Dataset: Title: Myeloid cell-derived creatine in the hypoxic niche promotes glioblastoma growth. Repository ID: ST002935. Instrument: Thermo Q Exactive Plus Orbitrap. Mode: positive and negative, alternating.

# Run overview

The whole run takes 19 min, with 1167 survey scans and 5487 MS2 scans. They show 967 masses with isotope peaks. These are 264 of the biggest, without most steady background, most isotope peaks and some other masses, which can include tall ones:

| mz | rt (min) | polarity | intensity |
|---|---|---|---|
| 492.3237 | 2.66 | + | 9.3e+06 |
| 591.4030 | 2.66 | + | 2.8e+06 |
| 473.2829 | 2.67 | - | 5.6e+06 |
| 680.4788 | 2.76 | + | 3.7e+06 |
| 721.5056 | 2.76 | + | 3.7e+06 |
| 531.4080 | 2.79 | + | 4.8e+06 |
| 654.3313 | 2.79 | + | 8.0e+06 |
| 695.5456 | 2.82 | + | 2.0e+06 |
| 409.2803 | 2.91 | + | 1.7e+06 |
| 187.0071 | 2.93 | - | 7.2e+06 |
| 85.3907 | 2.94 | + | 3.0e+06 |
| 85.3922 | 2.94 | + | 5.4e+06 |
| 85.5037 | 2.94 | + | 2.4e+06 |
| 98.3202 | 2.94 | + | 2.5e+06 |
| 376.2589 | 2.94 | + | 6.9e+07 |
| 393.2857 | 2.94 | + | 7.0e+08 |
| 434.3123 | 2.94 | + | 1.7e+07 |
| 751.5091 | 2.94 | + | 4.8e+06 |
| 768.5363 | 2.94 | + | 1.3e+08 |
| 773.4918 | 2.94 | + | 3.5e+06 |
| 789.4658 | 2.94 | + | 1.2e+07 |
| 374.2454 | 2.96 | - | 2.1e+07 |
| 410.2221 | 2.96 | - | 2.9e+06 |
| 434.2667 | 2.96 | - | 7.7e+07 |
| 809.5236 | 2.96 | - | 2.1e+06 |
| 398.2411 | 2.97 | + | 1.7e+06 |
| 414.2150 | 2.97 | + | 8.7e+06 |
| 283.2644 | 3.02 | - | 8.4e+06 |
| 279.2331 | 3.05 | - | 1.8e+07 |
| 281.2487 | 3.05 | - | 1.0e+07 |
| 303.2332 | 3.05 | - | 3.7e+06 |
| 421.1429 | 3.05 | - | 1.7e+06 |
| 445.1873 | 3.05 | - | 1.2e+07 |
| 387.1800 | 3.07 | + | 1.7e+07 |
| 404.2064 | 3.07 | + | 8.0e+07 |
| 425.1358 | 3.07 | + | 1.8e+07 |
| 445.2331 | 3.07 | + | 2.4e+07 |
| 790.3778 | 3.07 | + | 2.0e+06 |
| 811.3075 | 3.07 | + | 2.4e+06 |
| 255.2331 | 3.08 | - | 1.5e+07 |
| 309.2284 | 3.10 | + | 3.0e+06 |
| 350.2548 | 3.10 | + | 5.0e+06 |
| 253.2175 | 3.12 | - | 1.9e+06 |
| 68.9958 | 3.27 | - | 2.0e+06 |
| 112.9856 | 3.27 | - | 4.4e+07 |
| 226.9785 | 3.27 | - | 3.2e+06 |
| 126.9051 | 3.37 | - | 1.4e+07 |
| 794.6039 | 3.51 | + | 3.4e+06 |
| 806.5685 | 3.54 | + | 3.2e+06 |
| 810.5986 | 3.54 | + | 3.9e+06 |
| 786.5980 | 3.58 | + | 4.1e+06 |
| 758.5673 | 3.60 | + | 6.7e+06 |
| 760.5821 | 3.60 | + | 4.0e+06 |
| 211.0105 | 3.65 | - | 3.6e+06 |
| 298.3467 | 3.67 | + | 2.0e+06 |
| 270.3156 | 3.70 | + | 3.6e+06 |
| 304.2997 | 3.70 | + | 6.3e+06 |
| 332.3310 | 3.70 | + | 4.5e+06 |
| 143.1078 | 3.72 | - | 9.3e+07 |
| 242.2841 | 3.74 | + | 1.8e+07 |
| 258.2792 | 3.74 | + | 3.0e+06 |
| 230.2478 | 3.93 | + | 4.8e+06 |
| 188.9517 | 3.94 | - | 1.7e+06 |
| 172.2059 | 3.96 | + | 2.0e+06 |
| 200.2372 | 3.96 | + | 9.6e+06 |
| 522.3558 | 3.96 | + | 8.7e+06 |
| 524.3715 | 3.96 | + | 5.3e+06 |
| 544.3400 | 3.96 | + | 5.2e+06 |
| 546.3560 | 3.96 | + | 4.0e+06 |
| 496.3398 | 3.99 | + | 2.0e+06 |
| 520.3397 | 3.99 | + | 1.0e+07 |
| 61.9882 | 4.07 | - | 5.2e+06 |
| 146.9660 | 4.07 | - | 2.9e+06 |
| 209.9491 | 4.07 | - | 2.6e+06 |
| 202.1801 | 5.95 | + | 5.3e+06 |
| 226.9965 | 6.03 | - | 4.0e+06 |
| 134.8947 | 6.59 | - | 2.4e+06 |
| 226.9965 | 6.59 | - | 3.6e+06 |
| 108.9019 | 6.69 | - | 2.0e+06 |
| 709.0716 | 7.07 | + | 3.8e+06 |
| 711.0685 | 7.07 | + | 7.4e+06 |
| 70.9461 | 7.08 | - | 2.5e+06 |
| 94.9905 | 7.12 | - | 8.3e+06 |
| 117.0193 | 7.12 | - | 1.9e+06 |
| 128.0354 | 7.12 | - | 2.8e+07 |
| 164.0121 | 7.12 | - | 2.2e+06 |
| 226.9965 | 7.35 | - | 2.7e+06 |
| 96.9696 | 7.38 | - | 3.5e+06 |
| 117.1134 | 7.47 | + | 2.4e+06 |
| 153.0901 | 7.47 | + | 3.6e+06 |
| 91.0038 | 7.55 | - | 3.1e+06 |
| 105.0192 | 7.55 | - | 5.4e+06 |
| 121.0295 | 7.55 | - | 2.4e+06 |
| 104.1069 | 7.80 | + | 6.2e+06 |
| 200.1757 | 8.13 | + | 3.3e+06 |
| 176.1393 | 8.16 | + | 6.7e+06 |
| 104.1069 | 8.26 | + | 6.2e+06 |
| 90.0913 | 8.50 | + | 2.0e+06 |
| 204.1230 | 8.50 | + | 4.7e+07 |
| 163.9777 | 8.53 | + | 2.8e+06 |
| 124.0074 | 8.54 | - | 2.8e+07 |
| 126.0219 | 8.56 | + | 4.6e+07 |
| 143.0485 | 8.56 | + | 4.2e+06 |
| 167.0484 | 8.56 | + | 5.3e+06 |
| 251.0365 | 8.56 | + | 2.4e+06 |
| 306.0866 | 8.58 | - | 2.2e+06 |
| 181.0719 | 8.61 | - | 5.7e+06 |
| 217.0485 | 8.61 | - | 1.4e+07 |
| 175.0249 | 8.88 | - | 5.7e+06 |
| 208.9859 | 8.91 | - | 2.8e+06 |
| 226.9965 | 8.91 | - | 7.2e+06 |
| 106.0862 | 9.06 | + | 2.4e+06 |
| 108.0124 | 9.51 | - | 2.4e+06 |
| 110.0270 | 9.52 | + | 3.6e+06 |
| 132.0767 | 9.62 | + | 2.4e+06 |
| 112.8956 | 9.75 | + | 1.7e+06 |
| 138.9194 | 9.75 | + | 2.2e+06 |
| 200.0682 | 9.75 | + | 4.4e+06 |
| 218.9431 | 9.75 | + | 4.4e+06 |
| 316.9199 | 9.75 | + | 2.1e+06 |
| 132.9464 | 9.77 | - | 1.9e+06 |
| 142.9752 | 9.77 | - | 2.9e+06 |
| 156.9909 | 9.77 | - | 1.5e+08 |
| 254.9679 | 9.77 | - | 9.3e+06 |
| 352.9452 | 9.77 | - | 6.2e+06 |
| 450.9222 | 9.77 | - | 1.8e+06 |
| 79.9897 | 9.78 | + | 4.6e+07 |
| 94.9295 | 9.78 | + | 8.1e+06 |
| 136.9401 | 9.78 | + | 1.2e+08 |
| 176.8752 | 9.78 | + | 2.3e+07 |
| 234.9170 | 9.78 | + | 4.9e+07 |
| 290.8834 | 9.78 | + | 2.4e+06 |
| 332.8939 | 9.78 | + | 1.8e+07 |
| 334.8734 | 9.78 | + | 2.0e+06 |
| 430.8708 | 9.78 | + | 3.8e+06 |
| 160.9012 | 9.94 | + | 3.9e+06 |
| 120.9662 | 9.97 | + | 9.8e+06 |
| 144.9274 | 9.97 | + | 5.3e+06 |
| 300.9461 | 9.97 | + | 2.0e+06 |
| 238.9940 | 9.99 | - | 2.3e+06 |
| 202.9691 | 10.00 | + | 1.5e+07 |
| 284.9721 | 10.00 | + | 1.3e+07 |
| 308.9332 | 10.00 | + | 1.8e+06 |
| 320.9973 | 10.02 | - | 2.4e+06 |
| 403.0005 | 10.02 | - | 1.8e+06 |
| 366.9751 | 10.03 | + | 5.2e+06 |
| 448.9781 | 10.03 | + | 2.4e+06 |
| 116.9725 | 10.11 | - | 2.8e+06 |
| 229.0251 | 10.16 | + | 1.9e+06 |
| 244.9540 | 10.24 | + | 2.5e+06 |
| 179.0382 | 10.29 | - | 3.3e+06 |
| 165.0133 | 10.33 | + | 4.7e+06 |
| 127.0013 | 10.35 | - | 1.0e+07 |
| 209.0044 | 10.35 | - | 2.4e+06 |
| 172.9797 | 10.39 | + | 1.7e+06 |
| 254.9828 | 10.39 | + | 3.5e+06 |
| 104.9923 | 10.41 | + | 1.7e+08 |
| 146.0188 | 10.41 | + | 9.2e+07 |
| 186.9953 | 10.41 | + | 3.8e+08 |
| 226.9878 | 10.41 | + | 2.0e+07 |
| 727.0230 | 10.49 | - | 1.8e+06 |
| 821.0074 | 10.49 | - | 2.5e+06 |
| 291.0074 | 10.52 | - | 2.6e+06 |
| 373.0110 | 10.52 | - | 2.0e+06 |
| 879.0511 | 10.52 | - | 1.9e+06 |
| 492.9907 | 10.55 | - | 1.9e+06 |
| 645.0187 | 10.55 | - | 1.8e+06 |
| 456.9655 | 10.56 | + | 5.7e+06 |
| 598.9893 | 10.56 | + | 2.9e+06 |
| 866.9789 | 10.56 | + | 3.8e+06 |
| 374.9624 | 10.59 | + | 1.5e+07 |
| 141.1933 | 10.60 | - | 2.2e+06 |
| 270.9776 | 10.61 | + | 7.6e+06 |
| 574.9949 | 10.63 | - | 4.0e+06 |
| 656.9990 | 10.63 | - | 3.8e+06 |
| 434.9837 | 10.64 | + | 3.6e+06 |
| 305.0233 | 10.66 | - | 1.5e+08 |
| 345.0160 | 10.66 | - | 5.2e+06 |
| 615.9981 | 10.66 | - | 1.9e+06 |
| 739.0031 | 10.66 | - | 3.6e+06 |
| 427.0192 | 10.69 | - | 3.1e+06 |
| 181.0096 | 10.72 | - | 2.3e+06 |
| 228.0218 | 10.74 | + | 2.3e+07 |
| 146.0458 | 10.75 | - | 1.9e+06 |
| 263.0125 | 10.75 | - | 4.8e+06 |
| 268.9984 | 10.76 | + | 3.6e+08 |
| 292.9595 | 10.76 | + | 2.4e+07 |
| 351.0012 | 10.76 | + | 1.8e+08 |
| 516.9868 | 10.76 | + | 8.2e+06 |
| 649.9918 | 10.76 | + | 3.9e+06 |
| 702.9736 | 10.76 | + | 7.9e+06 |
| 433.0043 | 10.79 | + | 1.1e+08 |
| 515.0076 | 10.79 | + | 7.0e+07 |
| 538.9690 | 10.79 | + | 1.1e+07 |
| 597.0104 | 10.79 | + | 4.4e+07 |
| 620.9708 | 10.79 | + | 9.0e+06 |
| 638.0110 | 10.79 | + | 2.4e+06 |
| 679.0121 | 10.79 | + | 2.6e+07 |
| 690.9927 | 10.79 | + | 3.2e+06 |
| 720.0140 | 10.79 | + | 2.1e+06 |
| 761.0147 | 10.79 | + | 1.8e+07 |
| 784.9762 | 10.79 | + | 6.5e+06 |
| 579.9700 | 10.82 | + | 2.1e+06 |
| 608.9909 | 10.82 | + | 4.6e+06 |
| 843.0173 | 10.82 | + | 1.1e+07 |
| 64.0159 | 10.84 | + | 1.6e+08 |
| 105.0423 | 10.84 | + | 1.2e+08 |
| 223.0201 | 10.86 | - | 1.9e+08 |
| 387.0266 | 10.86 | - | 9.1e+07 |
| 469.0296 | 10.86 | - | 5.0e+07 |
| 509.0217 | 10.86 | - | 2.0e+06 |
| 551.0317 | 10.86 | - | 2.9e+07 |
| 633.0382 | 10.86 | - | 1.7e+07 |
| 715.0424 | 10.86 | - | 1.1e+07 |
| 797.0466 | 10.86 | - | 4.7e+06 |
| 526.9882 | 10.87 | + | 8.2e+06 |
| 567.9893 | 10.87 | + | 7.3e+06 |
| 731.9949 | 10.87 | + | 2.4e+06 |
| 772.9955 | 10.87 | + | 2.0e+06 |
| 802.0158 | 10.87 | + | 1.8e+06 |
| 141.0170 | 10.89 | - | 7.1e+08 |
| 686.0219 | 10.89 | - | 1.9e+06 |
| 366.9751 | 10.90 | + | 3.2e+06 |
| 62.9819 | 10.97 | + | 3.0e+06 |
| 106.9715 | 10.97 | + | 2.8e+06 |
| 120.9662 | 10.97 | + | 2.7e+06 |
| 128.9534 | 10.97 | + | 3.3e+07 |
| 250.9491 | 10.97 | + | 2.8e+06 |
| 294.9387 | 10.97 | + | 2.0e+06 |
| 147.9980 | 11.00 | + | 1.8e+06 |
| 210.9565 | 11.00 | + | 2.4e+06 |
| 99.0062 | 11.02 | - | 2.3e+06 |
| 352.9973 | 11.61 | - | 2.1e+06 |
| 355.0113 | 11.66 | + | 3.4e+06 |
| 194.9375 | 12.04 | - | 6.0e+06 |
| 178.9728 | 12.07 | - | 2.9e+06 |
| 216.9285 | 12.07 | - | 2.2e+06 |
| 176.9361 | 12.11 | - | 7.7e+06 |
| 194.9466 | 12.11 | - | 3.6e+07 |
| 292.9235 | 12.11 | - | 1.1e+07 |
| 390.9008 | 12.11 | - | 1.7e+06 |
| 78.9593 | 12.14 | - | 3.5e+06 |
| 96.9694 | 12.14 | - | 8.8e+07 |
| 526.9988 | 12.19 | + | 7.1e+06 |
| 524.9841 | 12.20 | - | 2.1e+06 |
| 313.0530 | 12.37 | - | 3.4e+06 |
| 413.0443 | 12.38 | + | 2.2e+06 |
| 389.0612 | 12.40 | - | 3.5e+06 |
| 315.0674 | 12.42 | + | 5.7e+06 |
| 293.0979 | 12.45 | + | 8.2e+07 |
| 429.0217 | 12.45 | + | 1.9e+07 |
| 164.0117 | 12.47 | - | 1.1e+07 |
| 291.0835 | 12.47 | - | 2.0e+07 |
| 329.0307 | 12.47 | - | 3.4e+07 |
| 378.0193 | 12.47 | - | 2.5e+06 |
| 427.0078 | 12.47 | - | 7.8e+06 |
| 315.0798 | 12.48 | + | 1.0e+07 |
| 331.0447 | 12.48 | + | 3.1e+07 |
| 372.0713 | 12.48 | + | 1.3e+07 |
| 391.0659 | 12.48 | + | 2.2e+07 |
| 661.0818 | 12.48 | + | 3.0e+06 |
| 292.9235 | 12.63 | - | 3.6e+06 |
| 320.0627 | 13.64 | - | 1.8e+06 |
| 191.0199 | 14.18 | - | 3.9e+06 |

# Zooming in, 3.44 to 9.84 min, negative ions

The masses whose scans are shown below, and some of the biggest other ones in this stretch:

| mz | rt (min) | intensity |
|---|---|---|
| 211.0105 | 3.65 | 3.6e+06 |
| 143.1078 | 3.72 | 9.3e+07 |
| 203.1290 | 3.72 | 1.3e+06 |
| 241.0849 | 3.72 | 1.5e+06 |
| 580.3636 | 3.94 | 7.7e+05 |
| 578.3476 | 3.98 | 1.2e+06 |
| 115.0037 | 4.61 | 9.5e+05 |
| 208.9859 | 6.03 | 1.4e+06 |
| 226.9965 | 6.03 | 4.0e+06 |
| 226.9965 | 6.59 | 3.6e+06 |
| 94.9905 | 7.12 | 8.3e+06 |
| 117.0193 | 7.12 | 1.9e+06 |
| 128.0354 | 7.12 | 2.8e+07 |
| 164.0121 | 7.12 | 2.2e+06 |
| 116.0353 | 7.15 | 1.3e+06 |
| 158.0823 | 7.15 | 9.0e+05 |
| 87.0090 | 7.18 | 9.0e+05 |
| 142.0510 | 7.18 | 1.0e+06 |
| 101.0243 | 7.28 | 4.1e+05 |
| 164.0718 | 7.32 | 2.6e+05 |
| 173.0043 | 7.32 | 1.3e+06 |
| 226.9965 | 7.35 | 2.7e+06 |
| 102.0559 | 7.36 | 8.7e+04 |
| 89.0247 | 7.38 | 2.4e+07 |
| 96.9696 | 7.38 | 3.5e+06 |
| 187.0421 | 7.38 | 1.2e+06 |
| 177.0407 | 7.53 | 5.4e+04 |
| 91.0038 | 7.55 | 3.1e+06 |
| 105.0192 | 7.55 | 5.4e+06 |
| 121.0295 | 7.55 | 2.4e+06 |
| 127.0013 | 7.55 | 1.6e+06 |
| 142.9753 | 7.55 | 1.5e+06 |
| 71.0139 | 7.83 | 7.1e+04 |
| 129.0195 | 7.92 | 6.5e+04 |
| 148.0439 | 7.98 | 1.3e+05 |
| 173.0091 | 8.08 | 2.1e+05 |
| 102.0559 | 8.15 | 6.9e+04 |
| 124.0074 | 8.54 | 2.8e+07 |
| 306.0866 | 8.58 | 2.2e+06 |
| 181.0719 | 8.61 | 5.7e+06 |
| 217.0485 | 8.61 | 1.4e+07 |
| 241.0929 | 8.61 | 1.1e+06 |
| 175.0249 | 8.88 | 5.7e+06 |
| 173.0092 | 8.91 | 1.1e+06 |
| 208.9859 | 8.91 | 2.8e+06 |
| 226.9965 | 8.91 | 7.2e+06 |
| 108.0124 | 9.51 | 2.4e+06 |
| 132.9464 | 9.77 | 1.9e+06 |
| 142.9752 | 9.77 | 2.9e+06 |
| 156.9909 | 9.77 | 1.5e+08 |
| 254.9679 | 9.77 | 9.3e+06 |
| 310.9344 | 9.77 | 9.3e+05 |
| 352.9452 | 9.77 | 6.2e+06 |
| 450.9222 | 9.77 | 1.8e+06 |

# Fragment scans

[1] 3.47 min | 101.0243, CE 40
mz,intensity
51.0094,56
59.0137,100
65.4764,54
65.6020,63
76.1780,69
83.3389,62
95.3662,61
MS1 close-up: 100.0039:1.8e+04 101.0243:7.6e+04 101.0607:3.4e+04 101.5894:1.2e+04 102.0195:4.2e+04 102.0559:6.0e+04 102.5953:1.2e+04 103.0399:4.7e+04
Composition C4H5O3-; not identified further. This scan alone may not settle the call. Much of the strong signal is not assigned to this ion.

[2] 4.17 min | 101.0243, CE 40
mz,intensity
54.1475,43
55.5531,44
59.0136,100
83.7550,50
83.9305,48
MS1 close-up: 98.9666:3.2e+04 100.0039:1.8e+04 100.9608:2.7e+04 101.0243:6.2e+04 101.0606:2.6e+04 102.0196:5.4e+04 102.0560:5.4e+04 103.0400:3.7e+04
Composition C4H5O3-; not identified further. This scan alone may not settle the call. Much of the strong signal is not assigned to this ion.

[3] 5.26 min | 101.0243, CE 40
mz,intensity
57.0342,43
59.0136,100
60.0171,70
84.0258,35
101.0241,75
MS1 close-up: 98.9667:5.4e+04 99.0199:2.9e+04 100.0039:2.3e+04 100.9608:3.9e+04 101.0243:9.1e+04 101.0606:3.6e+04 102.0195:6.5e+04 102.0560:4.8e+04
Composition C4H5O3-; not identified further.
Annotated peaks: 57.0342: C3H5O- (loss of CO2); 59.0136: C2H3O2- (loss of C2H2O); 101.0241: C4H5O3- (precursor)

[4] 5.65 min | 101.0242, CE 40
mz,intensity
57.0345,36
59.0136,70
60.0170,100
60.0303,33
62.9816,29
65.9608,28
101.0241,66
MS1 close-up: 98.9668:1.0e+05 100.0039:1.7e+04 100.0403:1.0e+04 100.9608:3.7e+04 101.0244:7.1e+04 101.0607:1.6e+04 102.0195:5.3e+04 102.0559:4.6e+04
Composition C4H5O3-; not identified further. This scan alone may not settle the call.

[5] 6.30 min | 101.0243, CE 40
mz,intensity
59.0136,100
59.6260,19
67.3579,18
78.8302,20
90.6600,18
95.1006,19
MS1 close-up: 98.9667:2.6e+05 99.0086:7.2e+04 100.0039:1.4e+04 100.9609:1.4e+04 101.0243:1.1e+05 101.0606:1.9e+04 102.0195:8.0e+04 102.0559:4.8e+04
Composition C4H5O3-; not identified further. This scan alone may not settle the call.
Annotated peaks: 59.0136: C2H3O2- (loss of C2H2O)

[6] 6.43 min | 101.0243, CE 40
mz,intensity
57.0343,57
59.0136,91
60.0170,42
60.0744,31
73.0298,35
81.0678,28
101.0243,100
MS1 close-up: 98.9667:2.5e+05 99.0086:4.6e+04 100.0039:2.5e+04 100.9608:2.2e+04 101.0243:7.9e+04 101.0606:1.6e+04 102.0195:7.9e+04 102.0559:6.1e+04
Composition C4H5O3-; not identified further.
Annotated peaks: 57.0343: C3H5O- (loss of CO2); 59.0136: C2H3O2- (loss of C2H2O); 73.0298: C3H5O2- (loss of CO); 101.0243: C4H5O3- (precursor)

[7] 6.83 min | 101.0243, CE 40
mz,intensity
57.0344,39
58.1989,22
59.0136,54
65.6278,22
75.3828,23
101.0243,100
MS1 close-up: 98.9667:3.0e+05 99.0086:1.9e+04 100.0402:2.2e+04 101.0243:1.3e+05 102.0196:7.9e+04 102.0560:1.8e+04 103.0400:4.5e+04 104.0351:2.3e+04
Composition C4H5O3-; not identified further.
Annotated peaks: 57.0344: C3H5O- (loss of CO2); 59.0136: C2H3O2- (loss of C2H2O); 101.0243: C4H5O3- (precursor)

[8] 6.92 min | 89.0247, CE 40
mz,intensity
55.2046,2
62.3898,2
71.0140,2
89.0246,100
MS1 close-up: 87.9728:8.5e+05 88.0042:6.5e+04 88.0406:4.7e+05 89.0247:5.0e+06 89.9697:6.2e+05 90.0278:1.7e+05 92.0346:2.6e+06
Composition C3H5O3-; not identified further. This scan alone may not settle the call.

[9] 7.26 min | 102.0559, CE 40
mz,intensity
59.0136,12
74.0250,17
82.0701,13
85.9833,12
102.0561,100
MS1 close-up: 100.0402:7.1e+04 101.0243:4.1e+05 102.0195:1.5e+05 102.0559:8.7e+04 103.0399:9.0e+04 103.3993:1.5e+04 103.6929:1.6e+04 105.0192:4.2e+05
Likely formula C4H9NO2 ([M-H]-, ion C4H8NO2-).
Structure candidates for C4H9NO2 [M-H]-, most likely first: N-Ethylglycine, CCNCC(=O)O (0.18); other (0.82)
Annotated peaks: 59.0136: C2H3O2- (loss of C2H5N); 74.0250: C2H4NO2- (loss of C2H4); 102.0561: C4H8NO2- (precursor)

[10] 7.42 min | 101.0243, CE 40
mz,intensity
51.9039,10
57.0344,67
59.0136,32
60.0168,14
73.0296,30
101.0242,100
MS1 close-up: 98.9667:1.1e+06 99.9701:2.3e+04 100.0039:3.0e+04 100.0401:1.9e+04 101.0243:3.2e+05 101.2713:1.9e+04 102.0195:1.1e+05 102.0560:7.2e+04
Composition C4H5O3-; not identified further.
Annotated peaks: 57.0344: C3H5O- (loss of CO2); 59.0136: C2H3O2- (loss of C2H2O); 73.0296: C3H5O2- (loss of CO); 101.0242: C4H5O3- (precursor)

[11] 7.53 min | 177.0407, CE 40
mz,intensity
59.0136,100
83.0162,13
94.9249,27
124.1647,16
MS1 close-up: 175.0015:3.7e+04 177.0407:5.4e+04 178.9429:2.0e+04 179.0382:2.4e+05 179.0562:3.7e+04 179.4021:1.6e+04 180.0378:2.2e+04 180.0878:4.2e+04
Composition C6H9O6-; not identified further.
Annotated peaks: 59.0136: C2H3O2-

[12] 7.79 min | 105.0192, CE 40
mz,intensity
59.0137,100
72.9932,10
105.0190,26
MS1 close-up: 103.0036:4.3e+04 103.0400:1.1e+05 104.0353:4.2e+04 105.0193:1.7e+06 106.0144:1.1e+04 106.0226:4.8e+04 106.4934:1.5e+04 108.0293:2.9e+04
Composition C3H5O4-; not identified further.
Annotated peaks: 59.0137: C2H3O2- (loss of CH2O2); 72.9932: C2HO3- (loss of CH4O); 105.0190: C3H5O4- (precursor)

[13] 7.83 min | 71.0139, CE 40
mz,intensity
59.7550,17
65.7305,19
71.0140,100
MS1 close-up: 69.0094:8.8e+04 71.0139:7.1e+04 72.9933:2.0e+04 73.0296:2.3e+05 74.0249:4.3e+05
Composition C3H3O2-; not identified further. May be an in-source fragment.

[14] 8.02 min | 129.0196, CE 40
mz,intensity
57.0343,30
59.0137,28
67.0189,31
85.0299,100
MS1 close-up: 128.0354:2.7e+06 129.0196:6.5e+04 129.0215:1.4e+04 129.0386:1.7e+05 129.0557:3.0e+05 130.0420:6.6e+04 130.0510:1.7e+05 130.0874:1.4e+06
Composition C5H5O4-; not identified further.
Structure candidates for C5H6O4 [M-H]-, most likely first: O=C1CCC(C(=O)O)O1 (0.14); 2-methyl-4-oxooxetane-2-carboxylic acid, CC1(C(=O)O)CC(=O)O1 (0.04); other (0.82)
Annotated peaks: 57.0343: C3H5O- (loss of C2O3); 59.0137: C2H3O2- (loss of C3H2O2); 67.0189: C4H3O- (loss of CH2O3); 85.0299: C4H5O2- (loss of CO2)

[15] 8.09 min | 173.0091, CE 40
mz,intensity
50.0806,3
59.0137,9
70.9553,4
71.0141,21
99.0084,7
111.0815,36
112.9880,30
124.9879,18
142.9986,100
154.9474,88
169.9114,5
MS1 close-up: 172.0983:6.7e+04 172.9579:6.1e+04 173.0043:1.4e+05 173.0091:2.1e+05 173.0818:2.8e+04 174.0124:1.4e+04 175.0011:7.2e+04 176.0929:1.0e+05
Composition C6H5O6-; not identified further.
Annotated peaks: 59.0137: C2H3O2-; 71.0141: C3H3O2-; 99.0084: C4H3O3- (loss of C2H2O3); 112.9880: C4HO4- (loss of C2H4O2); 142.9986: C5H3O5- (loss of CH2O)

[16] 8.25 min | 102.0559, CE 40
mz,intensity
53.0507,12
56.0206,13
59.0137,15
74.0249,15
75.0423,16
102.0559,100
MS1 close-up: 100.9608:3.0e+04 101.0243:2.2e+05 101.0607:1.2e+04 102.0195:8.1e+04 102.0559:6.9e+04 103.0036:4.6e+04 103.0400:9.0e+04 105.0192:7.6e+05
Likely formula C4H9NO2 ([M-H]-, ion C4H8NO2-). The spectrum may be mixed.

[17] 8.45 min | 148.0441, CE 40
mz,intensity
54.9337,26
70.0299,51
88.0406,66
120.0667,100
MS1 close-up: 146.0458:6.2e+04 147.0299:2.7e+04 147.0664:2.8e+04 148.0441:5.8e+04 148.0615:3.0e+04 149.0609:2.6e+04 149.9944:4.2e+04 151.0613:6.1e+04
Composition C5H10NO2S-; not identified further. Much of the strong signal is not assigned to this ion.

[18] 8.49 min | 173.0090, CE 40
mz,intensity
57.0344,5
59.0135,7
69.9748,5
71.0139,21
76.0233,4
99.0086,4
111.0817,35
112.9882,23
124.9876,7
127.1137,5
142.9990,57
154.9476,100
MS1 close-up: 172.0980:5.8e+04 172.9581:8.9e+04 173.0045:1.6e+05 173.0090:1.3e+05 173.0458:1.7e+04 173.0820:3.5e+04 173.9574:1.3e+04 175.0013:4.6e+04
Composition C6H5O6-; not identified further. Much of the strong signal is not assigned to this ion. The spectrum may be mixed.

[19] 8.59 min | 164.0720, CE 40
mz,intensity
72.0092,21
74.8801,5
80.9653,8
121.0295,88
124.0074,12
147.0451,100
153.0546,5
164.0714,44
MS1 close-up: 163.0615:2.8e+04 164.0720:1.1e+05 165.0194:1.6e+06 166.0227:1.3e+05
Likely Phenylalanine, NC(Cc1ccccc1)C(=O)O or a close isomer (C9H11NO2, [M-H]-).
Structure candidates for C9H11NO2 [M-H]-, most likely first: Phenylalanine, NC(Cc1ccccc1)C(=O)O (0.47); other (0.53)
Annotated peaks: 72.0092: C2H2NO2- (loss of C7H8); 121.0295: C7H5O2- (loss of C2H5N); 147.0451: C9H7O2- (loss of NH3); 164.0714: C9H10NO2- (precursor)

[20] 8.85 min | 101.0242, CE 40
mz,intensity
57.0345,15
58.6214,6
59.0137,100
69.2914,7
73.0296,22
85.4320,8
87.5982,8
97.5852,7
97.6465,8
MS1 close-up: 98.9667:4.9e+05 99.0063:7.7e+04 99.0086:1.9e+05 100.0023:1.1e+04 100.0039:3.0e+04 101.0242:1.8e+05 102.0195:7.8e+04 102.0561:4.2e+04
Composition C4H5O3-; not identified further.
Annotated peaks: 57.0345: C3H5O- (loss of CO2); 59.0137: C2H3O2- (loss of C2H2O); 73.0296: C3H5O2- (loss of CO)

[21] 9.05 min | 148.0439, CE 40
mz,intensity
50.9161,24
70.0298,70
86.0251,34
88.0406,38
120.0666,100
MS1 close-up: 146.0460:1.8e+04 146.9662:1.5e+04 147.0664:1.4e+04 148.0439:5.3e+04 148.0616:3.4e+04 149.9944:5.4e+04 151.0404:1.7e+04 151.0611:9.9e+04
Composition C5H10NO2S-; not identified further.
Annotated peaks: 70.0298: C3H4NO- (loss of C2H6OS); 86.0251: C3H4NO2- (loss of C2H6S); 88.0406: C3H6NO2- (loss of C2H4S)

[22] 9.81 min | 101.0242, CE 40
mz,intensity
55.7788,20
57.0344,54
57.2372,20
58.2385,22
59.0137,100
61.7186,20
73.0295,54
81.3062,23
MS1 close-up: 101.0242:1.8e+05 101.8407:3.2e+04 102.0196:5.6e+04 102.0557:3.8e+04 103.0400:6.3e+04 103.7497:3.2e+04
Composition C4H5O3-; not identified further.
Annotated peaks: 57.0344: C3H5O- (loss of CO2); 59.0137: C2H3O2- (loss of C2H2O); 73.0295: C3H5O2- (loss of CO)

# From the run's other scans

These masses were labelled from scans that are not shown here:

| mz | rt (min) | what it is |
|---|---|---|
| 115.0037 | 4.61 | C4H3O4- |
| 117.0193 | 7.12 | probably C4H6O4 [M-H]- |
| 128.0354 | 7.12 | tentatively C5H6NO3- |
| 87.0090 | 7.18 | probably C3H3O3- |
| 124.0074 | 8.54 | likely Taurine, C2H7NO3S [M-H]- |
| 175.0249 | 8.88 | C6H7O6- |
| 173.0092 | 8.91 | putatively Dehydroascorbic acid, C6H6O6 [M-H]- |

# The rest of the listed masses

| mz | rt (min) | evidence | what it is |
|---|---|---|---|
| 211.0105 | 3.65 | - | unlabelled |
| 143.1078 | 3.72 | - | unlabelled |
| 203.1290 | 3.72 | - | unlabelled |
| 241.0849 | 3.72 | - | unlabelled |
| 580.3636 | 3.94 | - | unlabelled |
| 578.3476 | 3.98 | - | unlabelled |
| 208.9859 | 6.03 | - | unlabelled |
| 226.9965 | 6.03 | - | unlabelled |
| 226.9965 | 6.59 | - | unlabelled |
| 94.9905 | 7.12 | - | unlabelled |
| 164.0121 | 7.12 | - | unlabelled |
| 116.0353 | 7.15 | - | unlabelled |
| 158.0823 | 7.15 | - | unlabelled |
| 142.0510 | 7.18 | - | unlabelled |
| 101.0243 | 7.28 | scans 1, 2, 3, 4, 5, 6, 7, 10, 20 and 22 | probably C4H5O3- (the spectrum may be mixed) |
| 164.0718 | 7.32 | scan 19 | likely Phenylalanine or an isomer, C9H11NO2 [M-H]- |
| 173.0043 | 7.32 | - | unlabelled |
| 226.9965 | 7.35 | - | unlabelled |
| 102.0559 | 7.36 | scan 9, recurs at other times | probably C4H9NO2 [M-H]- (perhaps background, or a peak's tail) |
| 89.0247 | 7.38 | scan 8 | probably C3H5O3- |
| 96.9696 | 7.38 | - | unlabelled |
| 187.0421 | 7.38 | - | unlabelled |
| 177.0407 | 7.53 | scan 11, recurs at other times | C6H9O6- (perhaps background, or a peak's tail) |
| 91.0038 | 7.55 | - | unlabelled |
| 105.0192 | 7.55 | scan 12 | C3H5O4- |
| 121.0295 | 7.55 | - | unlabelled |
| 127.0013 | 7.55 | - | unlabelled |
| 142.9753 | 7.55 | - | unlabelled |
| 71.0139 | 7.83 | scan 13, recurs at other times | probably C3H3O2- (perhaps background, or a peak's tail) |
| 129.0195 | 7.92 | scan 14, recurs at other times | C5H5O4- (perhaps background, or a peak's tail) |
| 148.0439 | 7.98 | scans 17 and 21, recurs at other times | probably C5H10NO2S- (the spectrum may be mixed) (perhaps background, or a peak's tail) |
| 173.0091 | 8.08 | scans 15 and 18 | C6H5O6- |
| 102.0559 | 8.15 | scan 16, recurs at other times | probably C4H9NO2 [M-H]- (the spectrum may be mixed) (perhaps background, or a peak's tail) |
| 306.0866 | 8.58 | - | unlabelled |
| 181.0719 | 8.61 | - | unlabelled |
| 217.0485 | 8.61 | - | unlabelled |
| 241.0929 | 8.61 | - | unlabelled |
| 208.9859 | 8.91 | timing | probably [M+Cl]- of the molecule that gives 173.0092 (putatively Dehydroascorbic acid) |
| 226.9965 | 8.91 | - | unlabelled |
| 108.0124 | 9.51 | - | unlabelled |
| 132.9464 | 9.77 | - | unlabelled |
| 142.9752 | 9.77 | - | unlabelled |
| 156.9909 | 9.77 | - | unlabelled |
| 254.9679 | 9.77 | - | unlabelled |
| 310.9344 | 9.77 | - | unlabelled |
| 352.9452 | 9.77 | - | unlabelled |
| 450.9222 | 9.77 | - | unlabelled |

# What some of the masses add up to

- At 8.91 min, 2 masses probably come from one molecule, putatively Dehydroascorbic acid (C6H6O6): 173.0092 [M-H]- and 208.9859 [M+Cl]-.